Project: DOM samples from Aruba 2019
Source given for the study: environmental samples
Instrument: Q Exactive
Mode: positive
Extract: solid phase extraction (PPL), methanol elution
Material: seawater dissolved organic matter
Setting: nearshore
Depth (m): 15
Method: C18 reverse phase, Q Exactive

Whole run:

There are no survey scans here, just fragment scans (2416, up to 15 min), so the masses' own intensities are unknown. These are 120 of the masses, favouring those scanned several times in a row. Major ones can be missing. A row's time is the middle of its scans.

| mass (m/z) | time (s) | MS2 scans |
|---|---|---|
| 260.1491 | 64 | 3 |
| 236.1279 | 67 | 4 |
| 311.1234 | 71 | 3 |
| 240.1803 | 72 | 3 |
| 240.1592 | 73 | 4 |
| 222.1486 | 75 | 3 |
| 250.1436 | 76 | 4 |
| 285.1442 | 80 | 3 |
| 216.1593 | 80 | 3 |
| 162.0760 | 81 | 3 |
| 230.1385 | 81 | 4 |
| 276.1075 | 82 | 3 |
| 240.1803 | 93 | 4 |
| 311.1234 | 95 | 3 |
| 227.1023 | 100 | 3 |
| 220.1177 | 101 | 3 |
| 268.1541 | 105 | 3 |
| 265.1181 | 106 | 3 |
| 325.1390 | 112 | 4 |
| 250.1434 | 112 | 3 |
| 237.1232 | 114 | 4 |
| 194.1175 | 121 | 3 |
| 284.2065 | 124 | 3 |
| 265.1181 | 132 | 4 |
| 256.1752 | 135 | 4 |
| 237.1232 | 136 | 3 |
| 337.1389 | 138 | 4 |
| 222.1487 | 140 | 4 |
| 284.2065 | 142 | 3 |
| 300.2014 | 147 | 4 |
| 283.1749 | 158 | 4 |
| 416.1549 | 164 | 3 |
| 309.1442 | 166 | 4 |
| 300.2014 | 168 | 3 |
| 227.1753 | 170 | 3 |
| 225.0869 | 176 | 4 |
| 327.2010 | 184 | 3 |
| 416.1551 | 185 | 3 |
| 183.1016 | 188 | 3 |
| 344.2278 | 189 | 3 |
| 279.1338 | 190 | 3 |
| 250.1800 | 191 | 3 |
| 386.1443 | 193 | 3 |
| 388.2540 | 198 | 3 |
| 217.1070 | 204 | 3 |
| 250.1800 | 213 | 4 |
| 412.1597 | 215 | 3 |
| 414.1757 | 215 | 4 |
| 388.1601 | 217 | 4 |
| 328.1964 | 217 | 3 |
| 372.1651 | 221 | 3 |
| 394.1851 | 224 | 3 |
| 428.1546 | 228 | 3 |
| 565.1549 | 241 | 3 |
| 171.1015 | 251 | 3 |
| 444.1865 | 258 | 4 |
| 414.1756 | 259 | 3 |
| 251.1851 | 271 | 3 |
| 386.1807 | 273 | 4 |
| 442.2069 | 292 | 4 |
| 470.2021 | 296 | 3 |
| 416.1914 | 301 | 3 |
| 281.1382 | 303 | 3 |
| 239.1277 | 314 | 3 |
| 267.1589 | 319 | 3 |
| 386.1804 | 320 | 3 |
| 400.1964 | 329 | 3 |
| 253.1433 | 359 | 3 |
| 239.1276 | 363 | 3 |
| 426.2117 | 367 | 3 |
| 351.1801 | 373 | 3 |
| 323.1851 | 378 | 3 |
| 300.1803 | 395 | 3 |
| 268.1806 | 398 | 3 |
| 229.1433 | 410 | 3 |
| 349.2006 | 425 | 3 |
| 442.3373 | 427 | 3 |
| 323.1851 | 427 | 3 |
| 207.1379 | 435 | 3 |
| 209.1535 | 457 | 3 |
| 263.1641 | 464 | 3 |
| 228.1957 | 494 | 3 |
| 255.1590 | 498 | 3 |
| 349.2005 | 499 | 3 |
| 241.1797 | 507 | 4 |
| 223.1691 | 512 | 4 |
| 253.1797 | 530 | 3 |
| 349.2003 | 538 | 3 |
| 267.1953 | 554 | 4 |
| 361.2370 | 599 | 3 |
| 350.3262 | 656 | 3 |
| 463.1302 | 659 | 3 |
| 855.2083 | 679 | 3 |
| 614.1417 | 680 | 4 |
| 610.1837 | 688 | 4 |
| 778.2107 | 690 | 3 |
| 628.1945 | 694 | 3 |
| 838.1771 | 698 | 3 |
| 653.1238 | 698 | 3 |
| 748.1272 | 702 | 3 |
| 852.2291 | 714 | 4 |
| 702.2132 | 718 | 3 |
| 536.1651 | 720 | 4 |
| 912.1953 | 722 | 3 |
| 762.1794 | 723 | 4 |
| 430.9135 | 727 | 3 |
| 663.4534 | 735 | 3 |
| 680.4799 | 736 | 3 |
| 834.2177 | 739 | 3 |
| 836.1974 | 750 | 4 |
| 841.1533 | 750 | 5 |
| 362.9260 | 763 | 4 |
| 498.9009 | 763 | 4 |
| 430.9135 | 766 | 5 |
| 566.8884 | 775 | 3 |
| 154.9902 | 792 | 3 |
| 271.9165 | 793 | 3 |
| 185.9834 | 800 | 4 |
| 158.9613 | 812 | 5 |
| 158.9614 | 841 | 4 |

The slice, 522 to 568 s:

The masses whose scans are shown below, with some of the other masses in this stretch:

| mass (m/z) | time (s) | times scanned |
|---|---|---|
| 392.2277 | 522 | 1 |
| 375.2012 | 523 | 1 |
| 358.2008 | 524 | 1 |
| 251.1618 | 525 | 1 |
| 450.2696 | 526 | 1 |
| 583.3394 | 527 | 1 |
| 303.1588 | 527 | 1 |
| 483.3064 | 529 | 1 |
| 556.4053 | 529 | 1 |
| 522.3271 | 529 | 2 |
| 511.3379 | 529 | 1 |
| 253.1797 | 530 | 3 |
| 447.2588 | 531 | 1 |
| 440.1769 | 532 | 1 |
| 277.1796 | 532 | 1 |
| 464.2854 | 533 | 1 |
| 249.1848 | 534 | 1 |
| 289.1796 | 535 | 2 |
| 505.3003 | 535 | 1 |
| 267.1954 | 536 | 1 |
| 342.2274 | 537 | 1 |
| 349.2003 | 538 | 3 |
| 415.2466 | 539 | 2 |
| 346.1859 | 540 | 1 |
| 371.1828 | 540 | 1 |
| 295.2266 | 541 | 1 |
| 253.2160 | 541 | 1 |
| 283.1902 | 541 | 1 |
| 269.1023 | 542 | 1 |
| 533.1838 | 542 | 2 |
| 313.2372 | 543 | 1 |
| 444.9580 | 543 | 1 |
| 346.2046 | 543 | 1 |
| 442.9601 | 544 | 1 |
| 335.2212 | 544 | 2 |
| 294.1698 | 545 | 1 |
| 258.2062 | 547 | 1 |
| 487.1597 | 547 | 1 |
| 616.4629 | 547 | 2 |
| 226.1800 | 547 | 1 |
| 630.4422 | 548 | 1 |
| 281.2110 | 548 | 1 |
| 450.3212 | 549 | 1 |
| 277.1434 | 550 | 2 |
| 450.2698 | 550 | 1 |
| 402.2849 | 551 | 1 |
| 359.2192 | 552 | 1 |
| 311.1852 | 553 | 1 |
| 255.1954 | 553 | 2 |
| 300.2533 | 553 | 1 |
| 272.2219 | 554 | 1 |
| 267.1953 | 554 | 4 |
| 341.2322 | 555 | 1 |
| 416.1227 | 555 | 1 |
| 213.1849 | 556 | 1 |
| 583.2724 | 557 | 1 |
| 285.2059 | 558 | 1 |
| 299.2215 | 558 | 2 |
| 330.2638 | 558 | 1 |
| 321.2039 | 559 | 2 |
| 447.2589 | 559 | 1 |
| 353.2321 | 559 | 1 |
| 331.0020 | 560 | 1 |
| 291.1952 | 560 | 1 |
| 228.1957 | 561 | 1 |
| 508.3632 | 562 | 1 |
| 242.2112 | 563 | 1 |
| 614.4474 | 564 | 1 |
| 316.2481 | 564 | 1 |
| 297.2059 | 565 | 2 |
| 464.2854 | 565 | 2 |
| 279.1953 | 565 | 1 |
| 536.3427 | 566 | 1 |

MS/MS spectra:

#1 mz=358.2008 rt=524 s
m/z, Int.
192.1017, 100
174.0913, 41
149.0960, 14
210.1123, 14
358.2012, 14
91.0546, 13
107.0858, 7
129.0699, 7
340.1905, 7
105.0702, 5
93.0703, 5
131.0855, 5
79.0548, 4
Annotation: Ion formula C21H28NO4+; adduct and structure open. (p = 0.99).
Fragment ions: 358.2012 = precursor; 340.1905 = C21H26NO3+ (loss of H2O); 210.1123 = C11H16NO3+; 192.1017 = C11H14NO2+; 174.0913 = C11H12NO+; 149.0960 = C10H13O+; 131.0855 = C10H11+; 129.0699 = C10H9+; 107.0858 = C8H11+; 105.0702 = C8H9+; 93.0703 = C7H9+; 91.0546 = C7H7+; 79.0548 = C6H7+

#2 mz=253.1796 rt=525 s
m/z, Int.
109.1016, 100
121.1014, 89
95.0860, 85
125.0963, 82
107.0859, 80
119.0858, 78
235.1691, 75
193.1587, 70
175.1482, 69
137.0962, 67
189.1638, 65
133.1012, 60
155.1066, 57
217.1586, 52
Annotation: Ion formula C15H25O3+; adduct and structure open. (p = 1.00).
Fragment ions: 235.1691 = C15H23O2+ (loss of H2O); 217.1586 = C15H21O+ (loss of 2 H2O); 193.1587 = C13H21O+ (loss of C2H4O2); 189.1638 = C14H21+ (loss of CH2O2 + H2O); 175.1482 = C13H19+ (loss of C2H6O3); 155.1066 = C9H15O2+ (loss of C6H10O); 137.0962 = C9H13O+; 133.1012 = C10H13+; 125.0963 = C8H13O+; 121.1014 = C9H13+; 119.0858 = C9H11+; 109.1016 = C8H13+; 107.0859 = C8H11+; 95.0860 = C7H11+

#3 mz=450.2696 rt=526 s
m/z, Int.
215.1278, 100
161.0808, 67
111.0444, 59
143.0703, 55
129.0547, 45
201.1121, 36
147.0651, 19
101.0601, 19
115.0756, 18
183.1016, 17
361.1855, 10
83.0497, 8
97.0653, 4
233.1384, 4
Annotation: C21H40NO9+; most likely C21H36O9 as [M+NH4]+. No structure assigned. (p = 0.98).
Fragment ions: 361.1855 = C17H29O8+ (loss of C4H11NO); 233.1384 = C11H21O5+; 215.1278 = C11H19O4+; 201.1121 = C10H17O4+; 183.1016 = C10H15O3+; 161.0808 = C7H13O4+; 147.0651 = C6H11O4+; 143.0703 = C7H11O3+; 129.0547 = C6H9O3+; 115.0756 = C6H11O2+; 111.0444 = C6H7O2+; 101.0601 = C5H9O2+; 97.0653 = C6H9O+; 83.0497 = C5H7O+

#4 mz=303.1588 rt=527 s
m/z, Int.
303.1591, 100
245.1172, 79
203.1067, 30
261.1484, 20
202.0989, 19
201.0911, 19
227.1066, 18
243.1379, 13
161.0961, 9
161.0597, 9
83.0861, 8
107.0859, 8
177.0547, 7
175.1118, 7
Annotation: Ion formula C18H23O4+; adduct and structure open. (p = 1.00).
Fragment ions: 303.1591 = precursor; 261.1484 = C16H21O3+ (loss of C2H2O); 245.1172 = C15H17O3+ (loss of C3H6O); 243.1379 = C16H19O2+ (loss of C2H4O2); 227.1066 = C15H15O2+ (loss of C3H8O2); 203.1067 = C13H15O2+; 202.0989 = C13H14O2+•; 201.0911 = C13H13O2+; 177.0547 = C10H9O3+; 175.1118 = C12H15O+; 161.0961 = C11H13O+; 161.0597 = C10H9O2+; 107.0859 = C8H11+; 83.0861 = C6H11+

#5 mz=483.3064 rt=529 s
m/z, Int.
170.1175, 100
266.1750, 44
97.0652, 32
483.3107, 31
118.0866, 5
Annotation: Formula candidates: C25H43N2O7+ 0.71. Assuming C25H43N2O7+: assigned ions: 266.1750 C15H24NO3+, 170.1175 C9H16NO2+, 118.0866 C5H12NO2+, 97.0652 C6H9O+. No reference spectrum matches.

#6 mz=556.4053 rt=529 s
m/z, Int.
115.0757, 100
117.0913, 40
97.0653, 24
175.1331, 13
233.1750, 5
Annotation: C27H58NO10+; most likely C27H54O10 as [M+NH4]+. No structure assigned. (p = 0.97).
Fragment ions: 233.1750 = C12H25O4+; 175.1331 = C9H19O3+; 117.0913 = C6H13O2+; 115.0757 = C6H11O2+; 97.0653 = C6H9O+

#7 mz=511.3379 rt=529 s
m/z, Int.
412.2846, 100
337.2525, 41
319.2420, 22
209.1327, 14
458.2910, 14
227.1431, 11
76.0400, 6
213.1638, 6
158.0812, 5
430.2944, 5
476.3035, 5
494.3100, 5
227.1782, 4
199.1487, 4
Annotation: C27H47N2O7+; most likely C27H43NO7 as [M+NH4]+. No structure assigned. (p = 0.98). Class: Steroids and steroid derivatives.
Fragment ions: 458.2910 = C27H40NO5+ (loss of 2 H2O + NH3); 412.2846 = C26H38NO3+; 337.2525 = C24H33O+; 319.2420 = C24H31+; 227.1431 = C16H19O+; 213.1638 = C16H21+; 209.1327 = C16H17+; 199.1487 = C15H19+; 158.0812 = C7H12NO3+; 76.0400 = C2H6NO2+

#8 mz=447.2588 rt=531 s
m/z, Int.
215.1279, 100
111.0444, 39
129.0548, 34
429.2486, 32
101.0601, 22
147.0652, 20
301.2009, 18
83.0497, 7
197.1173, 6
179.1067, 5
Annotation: C22H39O9+; most likely C22H38O9 as [M+H]+. No structure assigned. (p = 0.96). Class: Carboxylic acids and derivatives.
Fragment ions: 429.2486 = C22H37O8+ (loss of H2O); 301.2009 = C16H29O5+; 215.1279 = C11H19O4+; 197.1173 = C11H17O3+; 179.1067 = C11H15O2+; 147.0652 = C6H11O4+; 129.0548 = C6H9O3+; 111.0444 = C6H7O2+; 101.0601 = C5H9O2+; 83.0497 = C5H7O+

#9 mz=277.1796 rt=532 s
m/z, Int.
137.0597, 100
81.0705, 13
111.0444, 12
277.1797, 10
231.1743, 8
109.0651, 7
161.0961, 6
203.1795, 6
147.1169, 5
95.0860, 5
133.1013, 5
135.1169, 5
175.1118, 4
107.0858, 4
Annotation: Ion formula C17H25O3+; adduct and structure open. (p = 1.00).
Fragment ions: 277.1797 = precursor; 231.1743 = C16H23O+ (loss of CH2O2); 203.1795 = C15H23+ (loss of C2H2O3); 175.1118 = C12H15O+; 161.0961 = C11H13O+; 147.1169 = C11H15+; 137.0597 = C8H9O2+; 135.1169 = C10H15+; 133.1013 = C10H13+; 111.0444 = C6H7O2+; 109.0651 = C7H9O+; 107.0858 = C8H11+; 95.0860 = C7H11+; 81.0705 = C6H9+

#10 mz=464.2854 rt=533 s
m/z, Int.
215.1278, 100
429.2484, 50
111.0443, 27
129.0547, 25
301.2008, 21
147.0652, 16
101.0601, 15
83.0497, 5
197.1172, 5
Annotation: Elutes with scan 8, and together they fit one molecule, C22H38O9, as [M+H]+ there and [M+NH4]+ here. The ion is then C22H42NO9+.
Fragment ions: 429.2484 = C22H37O8+ (loss of H2O + NH3); 301.2008 = C16H29O5+; 215.1278 = C11H19O4+; 197.1172 = C11H17O3+; 147.0652 = C6H11O4+; 129.0547 = C6H9O3+; 111.0443 = C6H7O2+; 101.0601 = C5H9O2+; 83.0497 = C5H7O+

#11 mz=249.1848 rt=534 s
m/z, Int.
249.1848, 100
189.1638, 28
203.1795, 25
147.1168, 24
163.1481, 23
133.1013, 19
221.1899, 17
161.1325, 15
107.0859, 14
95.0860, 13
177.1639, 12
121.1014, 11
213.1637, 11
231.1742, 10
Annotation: Ion formula C16H25O2+; adduct and structure open. (p = 1.00).
Fragment ions: 249.1848 = precursor; 231.1742 = C16H23O+ (loss of H2O); 221.1899 = C15H25O+ (loss of CO); 213.1637 = C16H21+ (loss of 2 H2O); 203.1795 = C15H23+ (loss of CH2O2); 189.1638 = C14H21+ (loss of C2H4O2); 177.1639 = C13H21+ (loss of C3H4O2); 163.1481 = C12H19+ (loss of C4H6O2); 161.1325 = C12H17+ (loss of C4H8O2); 147.1168 = C11H15+; 133.1013 = C10H13+; 121.1014 = C9H13+; 107.0859 = C8H11+; 95.0860 = C7H11+

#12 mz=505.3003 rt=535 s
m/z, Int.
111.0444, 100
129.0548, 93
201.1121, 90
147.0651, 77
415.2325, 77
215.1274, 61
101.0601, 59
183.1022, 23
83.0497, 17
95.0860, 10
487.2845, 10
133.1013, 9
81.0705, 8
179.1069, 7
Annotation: C25H45O10+; most likely C25H44O10 as [M+H]+. No structure assigned. (p = 0.83).
Fragment ions: 415.2325 = C21H35O8+ (loss of C4H10O2); 215.1274 = C11H19O4+; 201.1121 = C10H17O4+; 183.1022 = C10H15O3+; 179.1069 = C11H15O2+; 147.0651 = C6H11O4+; 133.1013 = C10H13+; 129.0548 = C6H9O3+; 111.0444 = C6H7O2+; 101.0601 = C5H9O2+; 95.0860 = C7H11+; 83.0497 = C5H7O+; 81.0705 = C6H9+

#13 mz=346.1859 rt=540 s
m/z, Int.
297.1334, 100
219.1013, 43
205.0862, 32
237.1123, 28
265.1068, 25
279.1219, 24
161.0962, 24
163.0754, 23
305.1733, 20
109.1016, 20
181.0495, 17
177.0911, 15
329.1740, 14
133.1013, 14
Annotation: C16H28NO7+; most likely C16H24O7 as [M+NH4]+. No structure assigned. (p = 0.93).
Fragment ions: 297.1334 = C15H21O6+; 265.1068 = C14H17O5+; 237.1123 = C13H17O4+; 219.1013 = C13H15O3+; 181.0495 = C9H9O4+; 177.0911 = C11H13O2+; 163.0754 = C10H11O2+; 161.0962 = C11H13O+; 133.1013 = C10H13+; 109.1016 = C8H13+

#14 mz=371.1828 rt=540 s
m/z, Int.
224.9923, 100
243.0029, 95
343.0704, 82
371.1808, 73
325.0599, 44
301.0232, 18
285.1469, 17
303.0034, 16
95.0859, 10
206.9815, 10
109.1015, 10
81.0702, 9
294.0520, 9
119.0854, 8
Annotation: Fragments with one fitting formula: 119.0854 C9H11+, 109.1015 C8H13+, 95.0859 C7H11+, 81.0702 C6H9+. No formula scored well. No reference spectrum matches.

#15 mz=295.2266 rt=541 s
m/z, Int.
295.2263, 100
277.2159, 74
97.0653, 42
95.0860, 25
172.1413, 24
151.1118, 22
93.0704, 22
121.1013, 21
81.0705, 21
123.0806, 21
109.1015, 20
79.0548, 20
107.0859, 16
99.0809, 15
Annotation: Ion formula C18H31O3+; adduct and structure open. (p = 1.00).
Fragment ions: 295.2263 = precursor; 277.2159 = C18H29O2+ (loss of H2O); 151.1118 = C10H15O+; 123.0806 = C8H11O+; 121.1013 = C9H13+; 109.1015 = C8H13+; 107.0859 = C8H11+; 99.0809 = C6H11O+; 97.0653 = C6H9O+; 95.0860 = C7H11+; 93.0704 = C7H9+; 81.0705 = C6H9+; 79.0548 = C6H7+

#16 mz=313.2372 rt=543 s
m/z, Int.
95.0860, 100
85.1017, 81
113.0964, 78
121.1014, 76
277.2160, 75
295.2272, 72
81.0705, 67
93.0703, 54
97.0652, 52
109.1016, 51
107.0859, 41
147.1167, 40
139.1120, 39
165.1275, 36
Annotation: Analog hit: FA 18:2;O3 | [M+H-H2O]+ | delta +2.0157 | +H2. (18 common, 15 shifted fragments) That gives C18H33O4+. The link is tentative.
Fragment ions: 295.2272 = C18H31O3+ (loss of H2O); 277.2160 = C18H29O2+ (loss of 2 H2O); 165.1275 = C11H17O+; 147.1167 = C11H15+; 139.1120 = C9H15O+; 121.1014 = C9H13+; 113.0964 = C7H13O+; 109.1016 = C8H13+; 107.0859 = C8H11+; 97.0652 = C6H9O+; 95.0860 = C7H11+; 93.0703 = C7H9+; 85.1017 = C6H13+; 81.0705 = C6H9+

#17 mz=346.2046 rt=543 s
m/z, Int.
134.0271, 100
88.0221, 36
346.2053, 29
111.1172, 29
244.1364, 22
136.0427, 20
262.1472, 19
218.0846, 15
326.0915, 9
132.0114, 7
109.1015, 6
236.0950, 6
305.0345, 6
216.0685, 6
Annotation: C17H32NO4S+; most likely C17H31NO4S as [M+H]+. No structure assigned. (p = 0.76). Class: Carboxylic acids and derivatives.
Fragment ions: 346.2053 = precursor; 262.1472 = C12H24NO3S+ (loss of C5H8O); 244.1364 = C12H22NO2S+; 236.0950 = C9H18NO4S+; 218.0846 = C9H16NO3S+; 216.0685 = C9H14NO3S+; 136.0427 = C4H10NO2S+; 134.0271 = C4H8NO2S+; 132.0114 = C4H6NO2S+; 111.1172 = C8H15+; 109.1015 = C8H13+; 88.0221 = C3H6NS+

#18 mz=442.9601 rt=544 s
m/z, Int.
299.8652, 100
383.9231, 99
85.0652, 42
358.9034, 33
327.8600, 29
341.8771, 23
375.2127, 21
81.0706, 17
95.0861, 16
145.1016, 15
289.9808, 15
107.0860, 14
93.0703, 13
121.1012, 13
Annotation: Fragments with one fitting formula: 145.1016 C11H13+, 121.1012 C9H13+, 107.0860 C8H11+, 95.0861 C7H11+, 93.0703 C7H9+, 85.0652 C5H9O+. No formula scored well. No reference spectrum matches.

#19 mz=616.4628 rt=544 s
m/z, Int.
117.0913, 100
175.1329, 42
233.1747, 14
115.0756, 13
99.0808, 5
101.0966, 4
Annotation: [M+NH4]+ of C30H62O11: PPG (10), CC(O)COC(C)COC(C)COC(C)COC(C)COC(C)COC(C)COC(C)COC(C)COC(C)CO, or an isomer much like it. (p = 0.95). Class: Organooxygen compounds.
Possible structures for C30H62O11 [M+NH4]+ (probability): PPG (10), CC(O)COC(C)COC(C)COC(C)COC(C)COC(C)COC(C)COC(C)COC(C)COC(C)CO (0.48); CC(O)COC(C)COC(C)COC(C)COC(C)COCC(C)OCC(C)OCC(C)OCC(C)OCC(C)O (0.10); other (0.42)
Fragment ions: 233.1747 = C12H25O4+; 175.1329 = C9H19O3+; 117.0913 = C6H13O2+; 115.0756 = C6H11O2+; 101.0966 = C6H13O+; 99.0808 = C6H11O+

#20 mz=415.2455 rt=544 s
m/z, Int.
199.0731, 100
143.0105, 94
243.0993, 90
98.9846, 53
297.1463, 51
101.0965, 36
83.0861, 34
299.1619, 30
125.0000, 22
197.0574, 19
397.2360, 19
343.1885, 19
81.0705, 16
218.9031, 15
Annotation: Level 3: C18H39O8P | [M+H]+ | CCCCOCCOP(=O)(OCCOCCCC)OCCOCCC(C)O or isomer.
Fragment ions: 397.2360 = C18H38O7P+ (loss of H2O); 343.1885 = C14H32O7P+ (loss of C4H8O); 299.1619 = C12H28O6P+; 297.1463 = C12H26O6P+; 243.0993 = C8H20O6P+; 199.0731 = C6H16O5P+; 197.0574 = C6H14O5P+; 143.0105 = C2H8O5P+; 125.0000 = C2H6O4P+; 101.0965 = C6H13O+; 98.9846 = H4O4P+; 83.0861 = C6H11+; 81.0705 = C6H9+

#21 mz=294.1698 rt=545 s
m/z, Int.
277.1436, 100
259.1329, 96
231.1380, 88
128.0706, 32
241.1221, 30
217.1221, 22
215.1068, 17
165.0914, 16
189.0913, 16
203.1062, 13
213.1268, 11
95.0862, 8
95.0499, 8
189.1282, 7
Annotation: Ion formula C16H24NO4+; adduct and structure open. (p = 1.00).
Fragment ions: 277.1436 = C16H21O4+ (loss of NH3); 259.1329 = C16H19O3+ (loss of H2O + NH3); 241.1221 = C16H17O2+ (loss of 2 H2O + NH3); 231.1380 = C15H19O2+ (loss of CH5NO2); 217.1221 = C14H17O2+ (loss of C2H7NO2); 215.1068 = C14H15O2+; 213.1268 = C15H17O+; 203.1062 = C13H15O2+ (loss of C3H9NO2); 189.1282 = C13H17O+; 189.0913 = C12H13O2+; 165.0914 = C10H13O2+; 95.0862 = C7H11+; 95.0499 = C6H7O+

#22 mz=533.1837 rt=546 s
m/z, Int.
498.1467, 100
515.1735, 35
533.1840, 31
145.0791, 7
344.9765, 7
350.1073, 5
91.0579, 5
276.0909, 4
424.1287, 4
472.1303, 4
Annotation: Mass differences fit H2O to 515.1735, H2O + NH3 to 498.1467. Formula candidates: C26H28F3N4O3S+ 0.12. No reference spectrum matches.

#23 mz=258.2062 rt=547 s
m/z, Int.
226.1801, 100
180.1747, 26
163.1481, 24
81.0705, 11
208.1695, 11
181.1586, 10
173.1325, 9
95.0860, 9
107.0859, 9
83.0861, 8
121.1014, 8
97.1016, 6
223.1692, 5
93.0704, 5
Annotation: Ion formula C14H28NO3+; adduct and structure open. (p = 1.00).
Fragment ions: 226.1801 = C13H24NO2+ (loss of CH4O); 223.1692 = C14H23O2+ (loss of H2O + NH3); 208.1695 = C13H22NO+; 181.1586 = C12H21O+ (loss of C2H7NO2); 180.1747 = C12H22N+ (loss of C2H6O3); 173.1325 = C13H17+; 163.1481 = C12H19+; 121.1014 = C9H13+; 107.0859 = C8H11+; 97.1016 = C7H13+; 95.0860 = C7H11+; 93.0704 = C7H9+; 83.0861 = C6H11+; 81.0705 = C6H9+

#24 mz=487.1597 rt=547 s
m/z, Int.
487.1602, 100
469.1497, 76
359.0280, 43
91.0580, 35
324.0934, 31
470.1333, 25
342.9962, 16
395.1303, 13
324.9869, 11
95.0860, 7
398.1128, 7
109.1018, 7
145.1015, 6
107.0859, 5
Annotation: Mass differences fit NH3 to 470.1333, H2O to 469.1497. Fragments with one fitting formula: 145.1015 C11H13+, 109.1018 C8H13+, 107.0859 C8H11+, 95.0860 C7H11+. Formula candidates: C17H31N2O12S+ 0.34; C22H32KN4O2S2+ 0.12. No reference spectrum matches.

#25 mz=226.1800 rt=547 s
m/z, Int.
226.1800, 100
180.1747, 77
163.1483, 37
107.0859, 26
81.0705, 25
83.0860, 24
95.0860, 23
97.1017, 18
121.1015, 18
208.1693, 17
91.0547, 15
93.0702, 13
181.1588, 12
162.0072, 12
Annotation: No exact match. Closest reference: Brassylic acid, O=C(O)CCCCCCCCCCCC(=O)O ([M+H-H2O]+ 227.1642), shifted by -0.9840 (+HN -O). (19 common, 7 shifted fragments) That gives C13H24NO2+. The link is tentative.
Fragment ions: 226.1800 = precursor; 208.1693 = C13H22NO+ (loss of H2O); 181.1588 = C12H21O+ (loss of CH3NO); 180.1747 = C12H22N+ (loss of CH2O2); 163.1483 = C12H19+ (loss of CH5NO2); 121.1015 = C9H13+; 107.0859 = C8H11+; 97.1017 = C7H13+; 95.0860 = C7H11+; 93.0702 = C7H9+; 91.0547 = C7H7+; 83.0860 = C6H11+; 81.0705 = C6H9+

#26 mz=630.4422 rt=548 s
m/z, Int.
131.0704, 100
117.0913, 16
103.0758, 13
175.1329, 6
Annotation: C30H64NO12+; most likely C30H60O12 as [M+NH4]+. No structure assigned. (p = 0.96).
Possible structures for C30H60O12 [M+NH4]+ (probability): CC(O)COC(C)COC(C)COC(C)COC(C)COC(C)COC(C)COC(C)COC(C)COC(C)C(=O)O (in silico) (0.09); CC(O)COC(C)COC(C)COC(C)COC(C)COC(C)COC(C)COC(C)COC(C)COCCC(=O)O (0.06); other (0.85)
Fragment ions: 175.1329 = C9H19O3+; 131.0704 = C6H11O3+; 117.0913 = C6H13O2+; 103.0758 = C5H11O2+

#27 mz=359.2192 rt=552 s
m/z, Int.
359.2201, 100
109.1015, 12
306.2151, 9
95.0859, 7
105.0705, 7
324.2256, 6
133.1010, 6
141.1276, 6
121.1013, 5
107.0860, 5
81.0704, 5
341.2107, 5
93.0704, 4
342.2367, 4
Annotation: Tentative composition C20H32NaO4+. (p = 0.87).
Fragment ions: 359.2201 = precursor; 141.1276 = C9H17O+; 133.1010 = C10H13+; 121.1013 = C9H13+; 109.1015 = C8H13+; 107.0860 = C8H11+; 105.0705 = C8H9+; 95.0859 = C7H11+; 93.0704 = C7H9+; 81.0704 = C6H9+

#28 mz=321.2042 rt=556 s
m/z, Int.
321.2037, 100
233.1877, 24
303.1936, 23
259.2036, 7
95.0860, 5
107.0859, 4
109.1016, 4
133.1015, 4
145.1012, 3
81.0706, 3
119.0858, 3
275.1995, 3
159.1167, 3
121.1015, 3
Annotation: Tentative composition C17H30NaO4+. (p = 0.57).
Fragment ions: 321.2037 = precursor; 303.1936 = C17H28NaO3+ (loss of H2O); 275.1995 = C16H28NaO2+ (loss of CH2O2); 259.2036 = C16H28NaO+ (loss of CH2O3); 233.1877 = C14H26NaO+ (loss of C3H4O3); 159.1167 = C12H15+; 145.1012 = C11H13+; 133.1015 = C10H13+; 121.1015 = C9H13+; 119.0858 = C9H11+; 109.1016 = C8H13+; 107.0859 = C8H11+; 95.0860 = C7H11+; 81.0706 = C6H9+

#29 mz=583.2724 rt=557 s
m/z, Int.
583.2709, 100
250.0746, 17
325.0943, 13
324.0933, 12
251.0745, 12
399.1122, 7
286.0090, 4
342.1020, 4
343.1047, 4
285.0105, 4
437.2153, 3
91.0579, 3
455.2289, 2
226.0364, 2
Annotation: Ion formula C27H44NaO12+; adduct and structure open. Another ion of the same compound would help confirm this.

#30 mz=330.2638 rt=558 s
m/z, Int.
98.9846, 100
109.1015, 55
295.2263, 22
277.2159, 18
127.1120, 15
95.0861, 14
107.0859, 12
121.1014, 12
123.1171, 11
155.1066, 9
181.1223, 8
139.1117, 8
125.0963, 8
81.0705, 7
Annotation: C18H36NO4+; most likely C18H32O4 as [M+NH4]+. No structure assigned. (p = 0.99).
Fragment ions: 295.2263 = C18H31O3+ (loss of H2O + NH3); 277.2159 = C18H29O2+ (loss of 2 H2O + NH3); 181.1223 = C11H17O2+; 155.1066 = C9H15O2+; 139.1117 = C9H15O+; 127.1120 = C8H15O+; 125.0963 = C8H13O+; 123.1171 = C9H15+; 121.1014 = C9H13+; 109.1015 = C8H13+; 107.0859 = C8H11+; 95.0861 = C7H11+; 81.0705 = C6H9+

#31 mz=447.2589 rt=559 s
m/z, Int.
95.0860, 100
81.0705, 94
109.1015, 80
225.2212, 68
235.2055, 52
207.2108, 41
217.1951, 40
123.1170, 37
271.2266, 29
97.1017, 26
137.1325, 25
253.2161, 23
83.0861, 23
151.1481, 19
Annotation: Tentative composition C22H39O9+. (p = 0.86).
Fragment ions: 271.2266 = C16H31O3+; 253.2161 = C16H29O2+; 235.2055 = C16H27O+; 225.2212 = C15H29O+; 217.1951 = C16H25+; 207.2108 = C15H27+; 151.1481 = C11H19+; 137.1325 = C10H17+; 123.1170 = C9H15+; 109.1015 = C8H13+; 97.1017 = C7H13+; 95.0860 = C7H11+; 83.0861 = C6H11+; 81.0705 = C6H9+

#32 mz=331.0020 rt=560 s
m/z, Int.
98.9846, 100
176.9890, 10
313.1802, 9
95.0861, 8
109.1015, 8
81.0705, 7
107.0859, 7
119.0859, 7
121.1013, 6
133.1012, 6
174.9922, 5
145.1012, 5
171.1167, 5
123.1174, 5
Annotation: Fragments with one fitting formula: 121.1013 C9H13+, 119.0859 C9H11+, 109.1015 C8H13+, 107.0859 C8H11+, 95.0861 C7H11+, 81.0705 C6H9+. No formula scored well. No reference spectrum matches.

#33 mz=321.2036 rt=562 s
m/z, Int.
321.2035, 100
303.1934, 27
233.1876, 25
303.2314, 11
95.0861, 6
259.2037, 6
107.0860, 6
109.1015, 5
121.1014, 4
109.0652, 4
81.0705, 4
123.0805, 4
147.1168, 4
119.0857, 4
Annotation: Tentative composition C17H30NaO4+. (p = 0.57).
Fragment ions: 321.2035 = precursor; 303.1934 = C17H28NaO3+ (loss of H2O); 259.2037 = C16H28NaO+ (loss of CH2O3); 233.1876 = C14H26NaO+ (loss of C3H4O3); 147.1168 = C11H15+; 123.0805 = C8H11O+; 121.1014 = C9H13+; 119.0857 = C9H11+; 109.1015 = C8H13+; 109.0652 = C7H9O+; 107.0860 = C8H11+; 95.0861 = C7H11+; 81.0705 = C6H9+

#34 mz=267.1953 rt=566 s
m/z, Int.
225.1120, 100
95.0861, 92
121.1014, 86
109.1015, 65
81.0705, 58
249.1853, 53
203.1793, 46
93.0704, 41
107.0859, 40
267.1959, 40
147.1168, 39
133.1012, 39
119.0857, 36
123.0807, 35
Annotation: Ion formula C16H27O3+; adduct and structure open. (p = 0.97).
Fragment ions: 267.1959 = precursor; 249.1853 = C16H25O2+ (loss of H2O); 203.1793 = C15H23+ (loss of CH2O2 + H2O); 147.1168 = C11H15+; 133.1012 = C10H13+; 123.0807 = C8H11O+; 121.1014 = C9H13+; 119.0857 = C9H11+; 109.1015 = C8H13+; 107.0859 = C8H11+; 95.0861 = C7H11+; 93.0704 = C7H9+; 81.0705 = C6H9+

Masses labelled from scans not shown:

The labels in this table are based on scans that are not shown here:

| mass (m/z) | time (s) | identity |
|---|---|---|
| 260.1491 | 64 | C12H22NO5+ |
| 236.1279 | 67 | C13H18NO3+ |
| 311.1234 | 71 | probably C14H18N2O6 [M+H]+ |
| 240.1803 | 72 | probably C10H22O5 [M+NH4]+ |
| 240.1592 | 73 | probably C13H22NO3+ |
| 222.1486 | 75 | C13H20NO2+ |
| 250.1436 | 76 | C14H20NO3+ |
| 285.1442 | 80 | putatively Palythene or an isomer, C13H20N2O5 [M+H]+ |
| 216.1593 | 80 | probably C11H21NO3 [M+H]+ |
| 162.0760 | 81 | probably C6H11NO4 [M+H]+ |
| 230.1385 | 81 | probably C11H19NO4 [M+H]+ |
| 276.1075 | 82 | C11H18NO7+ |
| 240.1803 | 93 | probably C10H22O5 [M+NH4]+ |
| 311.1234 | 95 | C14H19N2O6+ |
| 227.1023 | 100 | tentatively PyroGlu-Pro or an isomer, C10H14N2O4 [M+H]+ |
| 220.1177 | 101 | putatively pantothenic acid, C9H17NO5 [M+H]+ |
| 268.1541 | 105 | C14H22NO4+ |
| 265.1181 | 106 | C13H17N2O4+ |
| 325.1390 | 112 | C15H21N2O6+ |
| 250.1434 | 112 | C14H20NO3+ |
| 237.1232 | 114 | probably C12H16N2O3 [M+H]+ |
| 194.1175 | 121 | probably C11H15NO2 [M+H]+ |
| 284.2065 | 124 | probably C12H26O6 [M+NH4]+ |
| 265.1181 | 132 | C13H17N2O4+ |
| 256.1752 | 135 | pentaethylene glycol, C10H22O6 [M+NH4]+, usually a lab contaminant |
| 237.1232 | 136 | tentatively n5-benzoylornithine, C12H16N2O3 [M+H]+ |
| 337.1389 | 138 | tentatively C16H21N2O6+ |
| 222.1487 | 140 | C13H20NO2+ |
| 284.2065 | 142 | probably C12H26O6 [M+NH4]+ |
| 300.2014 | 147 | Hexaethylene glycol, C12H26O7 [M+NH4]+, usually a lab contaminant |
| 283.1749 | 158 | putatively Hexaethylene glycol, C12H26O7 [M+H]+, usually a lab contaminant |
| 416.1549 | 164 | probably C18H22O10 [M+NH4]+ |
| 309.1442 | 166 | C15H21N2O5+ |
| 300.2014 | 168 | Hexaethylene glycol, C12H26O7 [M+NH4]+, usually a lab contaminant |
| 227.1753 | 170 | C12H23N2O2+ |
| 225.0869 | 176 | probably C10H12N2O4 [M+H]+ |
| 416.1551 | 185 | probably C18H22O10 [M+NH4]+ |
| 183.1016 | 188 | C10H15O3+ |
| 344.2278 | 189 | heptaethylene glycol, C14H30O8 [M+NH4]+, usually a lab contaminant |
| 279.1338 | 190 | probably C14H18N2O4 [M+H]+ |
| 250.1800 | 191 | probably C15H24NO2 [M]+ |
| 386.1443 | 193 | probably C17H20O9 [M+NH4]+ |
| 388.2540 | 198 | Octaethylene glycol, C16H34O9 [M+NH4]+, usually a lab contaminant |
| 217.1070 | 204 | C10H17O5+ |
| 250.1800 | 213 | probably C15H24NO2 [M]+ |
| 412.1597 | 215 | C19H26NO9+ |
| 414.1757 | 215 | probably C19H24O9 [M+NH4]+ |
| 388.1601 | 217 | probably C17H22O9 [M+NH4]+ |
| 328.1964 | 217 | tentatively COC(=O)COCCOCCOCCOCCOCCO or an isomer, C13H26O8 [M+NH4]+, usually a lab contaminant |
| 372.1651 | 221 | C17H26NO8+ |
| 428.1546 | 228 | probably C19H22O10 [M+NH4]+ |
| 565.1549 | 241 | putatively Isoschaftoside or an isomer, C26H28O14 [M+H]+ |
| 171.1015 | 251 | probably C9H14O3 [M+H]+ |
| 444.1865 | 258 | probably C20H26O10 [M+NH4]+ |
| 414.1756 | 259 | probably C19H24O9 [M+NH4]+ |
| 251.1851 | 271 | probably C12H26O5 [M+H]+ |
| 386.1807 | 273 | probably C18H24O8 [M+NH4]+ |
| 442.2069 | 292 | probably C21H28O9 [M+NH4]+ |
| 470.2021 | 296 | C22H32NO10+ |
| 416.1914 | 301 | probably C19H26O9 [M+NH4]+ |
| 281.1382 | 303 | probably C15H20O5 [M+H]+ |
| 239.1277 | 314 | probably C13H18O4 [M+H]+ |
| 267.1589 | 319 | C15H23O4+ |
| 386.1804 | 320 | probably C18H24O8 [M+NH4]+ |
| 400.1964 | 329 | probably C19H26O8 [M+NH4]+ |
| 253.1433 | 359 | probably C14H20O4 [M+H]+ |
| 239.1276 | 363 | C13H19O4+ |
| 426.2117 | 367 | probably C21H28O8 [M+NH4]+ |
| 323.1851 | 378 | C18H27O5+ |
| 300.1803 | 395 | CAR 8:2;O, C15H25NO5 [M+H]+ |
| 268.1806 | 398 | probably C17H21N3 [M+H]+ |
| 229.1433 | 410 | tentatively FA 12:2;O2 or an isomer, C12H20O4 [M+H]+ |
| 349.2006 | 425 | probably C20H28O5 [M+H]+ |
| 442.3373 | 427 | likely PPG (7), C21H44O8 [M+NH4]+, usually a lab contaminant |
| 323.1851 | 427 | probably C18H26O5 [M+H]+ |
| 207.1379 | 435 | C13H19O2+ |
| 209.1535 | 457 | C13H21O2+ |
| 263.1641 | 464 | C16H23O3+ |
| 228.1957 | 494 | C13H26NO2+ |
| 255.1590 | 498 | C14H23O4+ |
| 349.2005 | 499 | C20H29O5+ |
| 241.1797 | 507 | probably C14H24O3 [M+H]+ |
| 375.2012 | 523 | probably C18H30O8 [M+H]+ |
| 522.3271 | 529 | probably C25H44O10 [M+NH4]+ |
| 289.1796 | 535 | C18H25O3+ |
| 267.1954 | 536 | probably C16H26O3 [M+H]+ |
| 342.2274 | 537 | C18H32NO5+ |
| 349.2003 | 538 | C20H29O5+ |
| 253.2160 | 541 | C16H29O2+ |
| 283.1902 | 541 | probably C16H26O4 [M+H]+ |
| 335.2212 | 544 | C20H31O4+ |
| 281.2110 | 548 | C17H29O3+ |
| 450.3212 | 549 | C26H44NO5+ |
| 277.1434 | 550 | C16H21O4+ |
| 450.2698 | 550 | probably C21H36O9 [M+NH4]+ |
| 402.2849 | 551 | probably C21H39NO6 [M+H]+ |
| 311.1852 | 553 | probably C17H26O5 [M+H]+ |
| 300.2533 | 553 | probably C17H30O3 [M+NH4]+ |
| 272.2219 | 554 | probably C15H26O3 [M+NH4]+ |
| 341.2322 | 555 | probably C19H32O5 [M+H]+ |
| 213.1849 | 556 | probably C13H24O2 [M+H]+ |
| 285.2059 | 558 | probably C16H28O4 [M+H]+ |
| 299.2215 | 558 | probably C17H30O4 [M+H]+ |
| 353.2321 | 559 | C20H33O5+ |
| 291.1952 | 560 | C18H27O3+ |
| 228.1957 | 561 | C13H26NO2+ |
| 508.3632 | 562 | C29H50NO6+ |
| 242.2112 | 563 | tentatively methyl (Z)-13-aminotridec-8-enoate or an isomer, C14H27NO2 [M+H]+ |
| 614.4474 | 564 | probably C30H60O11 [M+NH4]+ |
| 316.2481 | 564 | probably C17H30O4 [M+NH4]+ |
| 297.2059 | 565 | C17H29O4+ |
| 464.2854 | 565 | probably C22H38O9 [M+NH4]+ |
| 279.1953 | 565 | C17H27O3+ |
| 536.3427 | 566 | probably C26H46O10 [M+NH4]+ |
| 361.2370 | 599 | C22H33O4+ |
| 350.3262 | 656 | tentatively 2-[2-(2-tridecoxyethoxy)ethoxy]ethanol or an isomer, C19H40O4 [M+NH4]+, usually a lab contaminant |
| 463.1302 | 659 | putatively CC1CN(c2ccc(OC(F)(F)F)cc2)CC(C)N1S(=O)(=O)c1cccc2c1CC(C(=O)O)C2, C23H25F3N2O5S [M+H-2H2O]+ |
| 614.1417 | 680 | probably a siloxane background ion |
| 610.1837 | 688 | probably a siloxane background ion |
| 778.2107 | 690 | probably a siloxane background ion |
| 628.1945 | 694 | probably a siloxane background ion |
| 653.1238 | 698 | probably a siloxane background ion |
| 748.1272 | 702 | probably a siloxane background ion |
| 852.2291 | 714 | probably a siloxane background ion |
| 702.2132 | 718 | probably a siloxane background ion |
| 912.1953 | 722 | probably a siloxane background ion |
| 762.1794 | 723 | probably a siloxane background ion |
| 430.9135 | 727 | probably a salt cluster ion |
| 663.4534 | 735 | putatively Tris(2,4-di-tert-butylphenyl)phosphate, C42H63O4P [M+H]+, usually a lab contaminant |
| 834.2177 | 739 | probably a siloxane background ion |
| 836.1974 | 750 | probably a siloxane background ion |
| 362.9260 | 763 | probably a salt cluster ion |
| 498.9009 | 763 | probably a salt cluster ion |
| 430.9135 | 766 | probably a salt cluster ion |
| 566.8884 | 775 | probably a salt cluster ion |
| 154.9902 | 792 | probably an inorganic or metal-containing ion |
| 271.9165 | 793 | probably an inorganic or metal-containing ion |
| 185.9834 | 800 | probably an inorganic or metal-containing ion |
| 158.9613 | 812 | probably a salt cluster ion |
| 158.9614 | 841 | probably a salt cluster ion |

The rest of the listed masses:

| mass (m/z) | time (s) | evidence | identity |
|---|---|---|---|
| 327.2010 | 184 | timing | probably [M+H]+ of the molecule that gives 344.2278 (heptaethylene glycol), usually a lab contaminant |
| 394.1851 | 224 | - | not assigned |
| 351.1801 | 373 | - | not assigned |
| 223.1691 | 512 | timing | probably [M+H-H2O]+ of the molecule that gives 241.1797 (C14H24O3) |
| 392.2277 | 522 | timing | probably [M+NH4]+ of the molecule that gives 375.2012 (C18H30O8) |
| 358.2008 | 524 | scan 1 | C21H28NO4+ |
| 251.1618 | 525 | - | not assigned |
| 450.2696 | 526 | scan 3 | probably C21H36O9 [M+NH4]+ |
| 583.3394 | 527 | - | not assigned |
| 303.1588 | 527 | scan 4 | C18H23O4+ |
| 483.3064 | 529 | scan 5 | not assigned |
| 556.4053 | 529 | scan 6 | probably C27H54O10 [M+NH4]+ |
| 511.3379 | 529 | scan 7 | probably C27H43NO7 [M+NH4]+ |
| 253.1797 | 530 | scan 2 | C15H25O3+ |
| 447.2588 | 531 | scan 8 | probably C22H38O9 [M+H]+ |
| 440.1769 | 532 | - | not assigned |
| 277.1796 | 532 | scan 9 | C17H25O3+ |
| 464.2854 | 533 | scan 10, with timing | probably [M+NH4]+ of the molecule that gives 447.2588 (C22H38O9) |
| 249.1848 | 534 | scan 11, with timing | probably [M+H-H2O]+ of the molecule that gives 267.1954 (C16H26O3) |
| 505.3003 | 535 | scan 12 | probably C25H44O10 [M+H]+ |
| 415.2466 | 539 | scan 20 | tentatively CCCCOCCOP(=O)(OCCOCCCC)OCCOCCC(C)O or an isomer, C18H39O8P [M+H]+, usually a lab contaminant |
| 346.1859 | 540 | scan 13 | probably C16H24O7 [M+NH4]+ |
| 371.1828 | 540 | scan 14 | not assigned |
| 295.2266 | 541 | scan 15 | C18H31O3+ |
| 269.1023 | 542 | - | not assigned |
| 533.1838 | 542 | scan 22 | not assigned |
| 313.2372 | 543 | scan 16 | C18H33O4+ |
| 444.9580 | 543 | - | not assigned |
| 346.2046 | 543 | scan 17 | probably C17H31NO4S [M+H]+ |
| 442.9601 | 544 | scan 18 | not assigned |
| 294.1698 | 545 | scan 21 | C16H24NO4+ |
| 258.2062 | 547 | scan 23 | C14H28NO3+ |
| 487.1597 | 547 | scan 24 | not assigned |
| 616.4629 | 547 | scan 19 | PPG (10) or an isomer, C30H62O11 [M+NH4]+, usually a lab contaminant |
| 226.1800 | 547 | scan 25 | C13H24NO2+ |
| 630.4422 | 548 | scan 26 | probably C30H60O12 [M+NH4]+ |
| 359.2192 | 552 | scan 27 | tentatively C20H32NaO4+ |
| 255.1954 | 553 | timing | probably [M+H]+ of the molecule that gives 272.2219 (C15H26O3) |
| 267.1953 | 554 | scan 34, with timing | probably [M+H-H2O]+ of the molecule that gives 285.2059 (C16H28O4) |
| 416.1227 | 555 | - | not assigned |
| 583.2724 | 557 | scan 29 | probably C27H44NaO12+ |
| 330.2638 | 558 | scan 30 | probably C18H32O4 [M+NH4]+ |
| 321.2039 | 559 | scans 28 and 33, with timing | probably [M+Na]+ of the molecule that gives 299.2215 (C17H30O4) |
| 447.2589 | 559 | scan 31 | tentatively C22H39O9+ |
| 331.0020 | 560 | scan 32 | not assigned |
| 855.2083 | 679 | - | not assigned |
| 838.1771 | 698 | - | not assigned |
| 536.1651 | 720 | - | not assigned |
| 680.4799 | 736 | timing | probably [M+NH4]+ of the molecule that gives 663.4534 (putatively Tris(2,4-di-tert-butylphenyl)phosphate), usually a lab contaminant |
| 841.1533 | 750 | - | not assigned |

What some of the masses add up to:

- At 189 s, 2 masses probably come from one molecule, heptaethylene glycol (C14H30O8), usually a lab contaminant: 344.2278 [M+NH4]+ and 327.2010 [M+H]+.
- At 507 s, 2 masses probably come from one molecule, C14H24O3: 241.1797 [M+H]+ and 223.1691 [M+H-H2O]+.
- At 523 s, 2 masses probably come from one molecule, C18H30O8: 375.2012 [M+H]+ and 392.2277 [M+NH4]+.
- At 531 s, 2 masses probably come from one molecule, C22H38O9: 447.2588 [M+H]+ and 464.2854 [M+NH4]+.
- At 536 s, 2 masses probably come from one molecule, C16H26O3: 267.1954 [M+H]+ and 249.1848 [M+H-H2O]+.
- At 554 s, 2 masses probably come from one molecule, C15H26O3: 272.2219 [M+NH4]+ and 255.1954 [M+H]+.
- At 558 s, 2 masses probably come from one molecule, C16H28O4: 285.2059 [M+H]+ and 267.1953 [M+H-H2O]+.
- At 558 s, 2 masses probably come from one molecule, C17H30O4: 299.2215 [M+H]+ and 321.2039 [M+Na]+.
- At 735 s, 2 masses probably come from one molecule, putatively Tris(2,4-di-tert-butylphenyl)phosphate (C42H63O4P), usually a lab contaminant: 663.4534 [M+H]+ and 680.4799 [M+NH4]+.